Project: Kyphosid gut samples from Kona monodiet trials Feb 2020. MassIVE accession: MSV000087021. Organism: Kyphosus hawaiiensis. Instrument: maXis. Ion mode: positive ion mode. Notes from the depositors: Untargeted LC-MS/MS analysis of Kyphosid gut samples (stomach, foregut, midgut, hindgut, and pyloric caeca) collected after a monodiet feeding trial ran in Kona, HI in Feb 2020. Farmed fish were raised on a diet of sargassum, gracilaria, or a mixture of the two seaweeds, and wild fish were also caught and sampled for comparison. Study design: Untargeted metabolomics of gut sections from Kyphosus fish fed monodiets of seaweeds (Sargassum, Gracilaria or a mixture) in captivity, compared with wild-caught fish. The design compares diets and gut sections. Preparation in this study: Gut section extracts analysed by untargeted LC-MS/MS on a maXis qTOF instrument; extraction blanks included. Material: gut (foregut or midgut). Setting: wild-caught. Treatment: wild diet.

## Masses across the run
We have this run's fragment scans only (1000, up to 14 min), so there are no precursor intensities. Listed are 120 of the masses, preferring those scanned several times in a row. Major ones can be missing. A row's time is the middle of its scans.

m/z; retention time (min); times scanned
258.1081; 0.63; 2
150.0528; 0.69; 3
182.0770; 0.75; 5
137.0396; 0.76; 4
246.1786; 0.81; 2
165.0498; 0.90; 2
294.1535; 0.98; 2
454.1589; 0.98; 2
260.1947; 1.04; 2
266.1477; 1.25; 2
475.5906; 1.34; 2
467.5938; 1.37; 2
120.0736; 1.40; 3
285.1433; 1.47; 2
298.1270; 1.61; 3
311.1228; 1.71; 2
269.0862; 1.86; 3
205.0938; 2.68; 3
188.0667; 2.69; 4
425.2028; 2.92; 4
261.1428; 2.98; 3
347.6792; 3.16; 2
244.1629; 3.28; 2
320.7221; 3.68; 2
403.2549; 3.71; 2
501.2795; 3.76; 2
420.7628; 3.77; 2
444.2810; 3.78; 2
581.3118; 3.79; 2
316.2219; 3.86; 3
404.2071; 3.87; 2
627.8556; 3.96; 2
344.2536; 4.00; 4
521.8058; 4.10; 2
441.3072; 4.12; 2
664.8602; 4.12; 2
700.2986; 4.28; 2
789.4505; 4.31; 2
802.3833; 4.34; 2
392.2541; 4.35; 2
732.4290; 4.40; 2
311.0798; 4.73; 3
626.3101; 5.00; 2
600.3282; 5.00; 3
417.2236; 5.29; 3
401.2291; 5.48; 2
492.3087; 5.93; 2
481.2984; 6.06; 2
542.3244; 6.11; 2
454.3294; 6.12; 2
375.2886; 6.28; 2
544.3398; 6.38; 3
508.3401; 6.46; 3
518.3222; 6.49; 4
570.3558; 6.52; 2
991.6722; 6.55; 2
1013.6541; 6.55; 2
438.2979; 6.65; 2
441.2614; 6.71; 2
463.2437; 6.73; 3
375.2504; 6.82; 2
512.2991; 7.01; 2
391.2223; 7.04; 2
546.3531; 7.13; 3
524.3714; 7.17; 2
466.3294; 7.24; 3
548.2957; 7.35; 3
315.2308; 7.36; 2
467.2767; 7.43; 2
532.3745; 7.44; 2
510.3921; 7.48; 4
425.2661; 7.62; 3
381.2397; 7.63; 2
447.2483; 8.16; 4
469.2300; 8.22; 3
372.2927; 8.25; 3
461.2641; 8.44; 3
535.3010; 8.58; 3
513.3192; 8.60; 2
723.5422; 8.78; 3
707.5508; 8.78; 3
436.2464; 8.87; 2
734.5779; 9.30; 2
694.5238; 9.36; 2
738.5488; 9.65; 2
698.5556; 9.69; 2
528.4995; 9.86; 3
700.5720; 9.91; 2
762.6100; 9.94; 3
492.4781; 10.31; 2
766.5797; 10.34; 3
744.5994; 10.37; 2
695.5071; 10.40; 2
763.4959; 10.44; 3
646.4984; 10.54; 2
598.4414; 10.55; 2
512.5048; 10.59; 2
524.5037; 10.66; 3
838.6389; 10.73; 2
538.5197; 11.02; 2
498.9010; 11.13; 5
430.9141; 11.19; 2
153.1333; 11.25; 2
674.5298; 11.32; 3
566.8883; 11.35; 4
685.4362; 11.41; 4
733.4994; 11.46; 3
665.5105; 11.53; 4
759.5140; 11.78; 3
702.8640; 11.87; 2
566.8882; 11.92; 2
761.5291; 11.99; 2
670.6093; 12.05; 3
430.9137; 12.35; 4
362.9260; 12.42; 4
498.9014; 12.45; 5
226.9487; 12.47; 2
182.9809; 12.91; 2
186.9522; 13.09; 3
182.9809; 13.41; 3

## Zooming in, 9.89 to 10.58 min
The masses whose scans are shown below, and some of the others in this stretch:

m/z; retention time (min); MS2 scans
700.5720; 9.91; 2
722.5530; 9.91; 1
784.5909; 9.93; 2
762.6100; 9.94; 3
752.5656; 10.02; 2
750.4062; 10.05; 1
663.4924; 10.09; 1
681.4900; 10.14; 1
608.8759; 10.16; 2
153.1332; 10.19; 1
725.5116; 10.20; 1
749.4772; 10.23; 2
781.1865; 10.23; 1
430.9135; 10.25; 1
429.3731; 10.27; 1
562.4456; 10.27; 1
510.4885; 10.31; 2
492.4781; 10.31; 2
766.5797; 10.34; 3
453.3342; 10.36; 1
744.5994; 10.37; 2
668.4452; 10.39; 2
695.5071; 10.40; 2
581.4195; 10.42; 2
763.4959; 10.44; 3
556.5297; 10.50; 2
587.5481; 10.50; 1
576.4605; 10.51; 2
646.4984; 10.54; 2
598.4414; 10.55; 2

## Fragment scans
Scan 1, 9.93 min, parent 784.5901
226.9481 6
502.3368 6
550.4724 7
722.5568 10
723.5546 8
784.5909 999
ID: The ion is C42H83NNaO10+. Another ion of the same compound would help confirm this.

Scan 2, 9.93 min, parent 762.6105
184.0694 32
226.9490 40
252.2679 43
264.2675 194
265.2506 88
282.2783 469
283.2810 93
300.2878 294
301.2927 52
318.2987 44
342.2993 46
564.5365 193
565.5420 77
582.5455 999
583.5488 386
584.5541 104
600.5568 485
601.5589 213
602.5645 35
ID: Likely formula C42H83NO10 ([M+H]+, ion C42H84NO10+). Class: Sphingolipids.
Assigned peaks:
  m/z 252.2679 C17H34N+
  m/z 264.2675 C18H34N+
  m/z 282.2783 C18H36NO+
  m/z 318.2987 C18H40NO3+
  m/z 342.2993 C20H40NO3+
  m/z 564.5365 C36H70NO3+
  m/z 582.5455 C36H72NO4+
  m/z 600.5568 C36H74NO5+

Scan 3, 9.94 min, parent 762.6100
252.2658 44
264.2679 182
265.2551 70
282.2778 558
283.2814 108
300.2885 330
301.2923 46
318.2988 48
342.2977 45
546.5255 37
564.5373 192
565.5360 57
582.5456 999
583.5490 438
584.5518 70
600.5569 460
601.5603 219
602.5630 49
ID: Likely formula C42H83NO10 ([M+H]+, ion C42H84NO10+).
Assigned peaks:
  m/z 264.2679 C18H34N+
  m/z 282.2778 C18H36NO+
  m/z 300.2885 C18H38NO2+
  m/z 318.2988 C18H40NO3+
  m/z 564.5373 C36H70NO3+
  m/z 565.5360 C40H69O+
  m/z 582.5456 C36H72NO4+
  m/z 600.5569 C36H74NO5+

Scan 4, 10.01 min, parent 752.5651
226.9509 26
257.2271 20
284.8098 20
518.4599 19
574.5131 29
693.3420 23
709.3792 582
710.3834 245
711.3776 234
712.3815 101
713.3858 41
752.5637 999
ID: Best ion formula, uncertain: C43H79NO7P+. Much of the strong signal is not assigned to this ion.

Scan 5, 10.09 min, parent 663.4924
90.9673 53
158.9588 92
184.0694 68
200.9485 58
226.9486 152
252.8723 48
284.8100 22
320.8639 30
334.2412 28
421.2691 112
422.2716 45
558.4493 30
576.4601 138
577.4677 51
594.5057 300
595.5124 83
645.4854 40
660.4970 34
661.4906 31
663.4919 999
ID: The ion is C36H68N2NaO7+. A better scan would help confirm this.

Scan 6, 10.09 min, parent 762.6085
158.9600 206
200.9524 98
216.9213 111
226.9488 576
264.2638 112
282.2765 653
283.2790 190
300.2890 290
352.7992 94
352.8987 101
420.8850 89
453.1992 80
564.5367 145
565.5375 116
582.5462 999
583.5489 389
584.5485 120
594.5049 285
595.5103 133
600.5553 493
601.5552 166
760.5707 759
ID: Mass differences fit C6H10O5 to 600.5553, C6H12O6 to 582.5462.

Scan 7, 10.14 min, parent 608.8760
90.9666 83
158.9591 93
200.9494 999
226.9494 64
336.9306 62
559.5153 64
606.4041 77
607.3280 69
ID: Likely inorganic or metal-containing ion.

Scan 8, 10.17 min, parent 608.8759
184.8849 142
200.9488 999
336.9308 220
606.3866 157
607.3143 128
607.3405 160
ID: Likely inorganic or metal-containing ion.

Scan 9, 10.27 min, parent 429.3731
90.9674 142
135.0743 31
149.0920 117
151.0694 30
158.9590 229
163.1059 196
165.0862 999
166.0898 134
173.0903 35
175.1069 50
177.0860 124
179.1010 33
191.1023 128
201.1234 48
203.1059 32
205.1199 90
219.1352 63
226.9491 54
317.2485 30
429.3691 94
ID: The ion is C29H49O2+. Much of the strong signal is not assigned to this ion.

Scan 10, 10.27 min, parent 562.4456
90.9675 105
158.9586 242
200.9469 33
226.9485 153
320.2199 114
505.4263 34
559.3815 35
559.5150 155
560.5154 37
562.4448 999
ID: Best ion formula, uncertain: C32H61NNaO5+. Another ion of the same compound would help confirm this.

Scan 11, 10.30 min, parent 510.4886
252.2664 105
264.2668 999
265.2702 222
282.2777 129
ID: Fragments are those of a ceramide. Mass fits Cer 18:1;O2/14:0, C32H63NO3, as [M+H]+.
Assigned peaks:
  m/z 282.2777 C18H36NO+

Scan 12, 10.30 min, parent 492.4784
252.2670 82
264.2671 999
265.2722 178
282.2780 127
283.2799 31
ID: Lipid: Cer 18:1;O2/14:0 (C32H63NO3, [M+H-H2O]+).
Assigned peaks:
  m/z 282.2780 C18H36NO+

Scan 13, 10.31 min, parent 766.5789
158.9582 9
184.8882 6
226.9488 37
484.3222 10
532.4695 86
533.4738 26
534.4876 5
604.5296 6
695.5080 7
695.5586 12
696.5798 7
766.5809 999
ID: Tentatively the lipid HexCer 36:1;O3 (C42H81NO9, [M+Na]+). Another ion of the same compound would help confirm this.
Assigned peaks:
  m/z 484.3222 C24H47NNaO7+
  m/z 695.5080 C38H72NaO9+
  m/z 696.5798 C41H78NO7+
  m/z 766.5809 C42H81NNaO9+ precursor

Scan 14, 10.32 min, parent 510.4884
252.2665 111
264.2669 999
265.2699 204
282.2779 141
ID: Cer 18:1;O2/14:0, C32H63NO3, [M+H]+; ceramide by its class-specific fragments.
Assigned peaks:
  m/z 282.2779 C18H36NO+

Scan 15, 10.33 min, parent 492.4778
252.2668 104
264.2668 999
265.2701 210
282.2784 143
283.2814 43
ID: Cer 18:1;O2/14:0, C32H63NO3, [M+H-H2O]+; ceramide by its class-specific fragments.
Assigned peaks:
  m/z 282.2784 C18H36NO+

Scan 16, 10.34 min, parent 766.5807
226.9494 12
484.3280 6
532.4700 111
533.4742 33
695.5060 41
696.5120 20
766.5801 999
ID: Tentatively the lipid HexCer 36:1;O3 (C42H81NO9, [M+Na]+). Another ion of the same compound would help confirm this.
Assigned peaks:
  m/z 484.3280 C26H46NO7+
  m/z 695.5060 C38H72NaO9+
  m/z 766.5801 C42H81NNaO9+ precursor

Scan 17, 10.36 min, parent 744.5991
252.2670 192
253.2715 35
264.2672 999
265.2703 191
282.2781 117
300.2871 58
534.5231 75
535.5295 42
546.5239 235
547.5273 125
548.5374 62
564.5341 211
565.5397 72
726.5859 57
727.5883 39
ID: Appears at about the same time as scan 13, and together they fit one molecule, C42H81NO9, as [M+Na]+ there and [M+H]+ here. Tentatively the lipid HexCer 36:1;O3 (C42H81NO9, [M+H]+).
Assigned peaks:
  m/z 264.2672 C18H34N+
  m/z 282.2781 C18H36NO+
  m/z 534.5231 C35H68NO2+
  m/z 546.5239 C36H68NO2+
  m/z 548.5374 C36H70NO2+
  m/z 564.5341 C36H70NO3+
  m/z 726.5859 C42H80NO8+

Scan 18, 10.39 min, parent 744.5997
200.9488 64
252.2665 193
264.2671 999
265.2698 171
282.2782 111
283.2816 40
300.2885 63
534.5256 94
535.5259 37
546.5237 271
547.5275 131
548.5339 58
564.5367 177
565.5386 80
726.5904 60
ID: Comes out with scan 13, and the two masses fit one molecule, C42H81NO9, as [M+Na]+ there and [M+H]+ here. That would make the ion C42H82NO9+.

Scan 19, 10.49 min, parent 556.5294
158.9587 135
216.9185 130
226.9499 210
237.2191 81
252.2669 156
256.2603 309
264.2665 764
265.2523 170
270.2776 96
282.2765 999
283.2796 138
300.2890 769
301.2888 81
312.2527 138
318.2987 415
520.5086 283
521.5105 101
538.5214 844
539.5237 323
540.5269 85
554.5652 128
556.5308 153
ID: The ion is C34H70NO4+. A better scan would help confirm this.

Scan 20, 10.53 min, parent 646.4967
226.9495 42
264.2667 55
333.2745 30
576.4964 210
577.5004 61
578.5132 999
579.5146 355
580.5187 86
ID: Likely inorganic or metal-containing ion.

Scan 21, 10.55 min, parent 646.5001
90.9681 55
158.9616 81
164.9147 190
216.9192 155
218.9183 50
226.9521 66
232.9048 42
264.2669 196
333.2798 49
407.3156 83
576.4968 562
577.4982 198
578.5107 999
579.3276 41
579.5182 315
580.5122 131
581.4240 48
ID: Likely inorganic or metal-containing ion. A better scan would help confirm this.

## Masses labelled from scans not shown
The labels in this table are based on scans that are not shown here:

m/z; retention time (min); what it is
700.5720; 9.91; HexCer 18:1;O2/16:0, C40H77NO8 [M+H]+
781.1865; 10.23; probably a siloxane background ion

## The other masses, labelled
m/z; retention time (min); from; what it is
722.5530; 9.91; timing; probably [M+Na]+ of the molecule that gives 700.5720 (HexCer 18:1;O2/16:0)
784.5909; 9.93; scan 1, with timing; probably [M+Na]+ of the molecule that gives 762.6100 (C42H83NO10)
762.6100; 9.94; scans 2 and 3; probably C42H83NO10 [M+H]+
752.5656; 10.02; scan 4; tentatively C43H79NO7P+ (the spectrum may be mixed)
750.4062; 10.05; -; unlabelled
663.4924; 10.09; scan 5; probably C36H68N2NaO7+
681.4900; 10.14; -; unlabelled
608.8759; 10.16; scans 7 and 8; probably an inorganic or metal-containing ion
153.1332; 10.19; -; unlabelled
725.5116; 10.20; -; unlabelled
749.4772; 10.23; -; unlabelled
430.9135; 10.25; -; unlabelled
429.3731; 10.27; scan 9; probably C29H49O2+ (the spectrum may be mixed)
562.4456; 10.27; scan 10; tentatively C32H61NNaO5+
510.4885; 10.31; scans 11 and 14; Cer 18:1;O2/14:0, C32H63NO3 [M+H]+
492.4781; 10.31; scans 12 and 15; Cer 18:1;O2/14:0, C32H63NO3 [M+H-H2O]+
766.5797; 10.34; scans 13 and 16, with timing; probably [M+Na]+ of the molecule that gives 744.5994 (tentatively HexCer 36:1;O3)
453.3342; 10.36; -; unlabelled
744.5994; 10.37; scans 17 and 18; tentatively HexCer 36:1;O3, C42H81NO9 [M+H]+
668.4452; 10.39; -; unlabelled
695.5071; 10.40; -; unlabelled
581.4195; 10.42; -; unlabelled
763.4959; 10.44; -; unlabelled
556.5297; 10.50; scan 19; probably C34H70NO4+
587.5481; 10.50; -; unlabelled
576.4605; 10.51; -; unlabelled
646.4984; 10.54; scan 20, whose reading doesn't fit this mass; unlabelled
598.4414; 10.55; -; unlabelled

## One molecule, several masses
- At 9.91 min, 2 masses probably come from one molecule, HexCer 18:1;O2/16:0 (C40H77NO8): 700.5720 [M+H]+ and 722.5530 [M+Na]+.
- At 9.94 min, 2 masses probably come from one molecule, C42H83NO10: 762.6100 [M+H]+ and 784.5909 [M+Na]+.
- At 10.37 min, 2 masses probably come from one molecule, tentatively HexCer 36:1;O3 (C42H81NO9): 744.5994 [M+H]+ and 766.5797 [M+Na]+.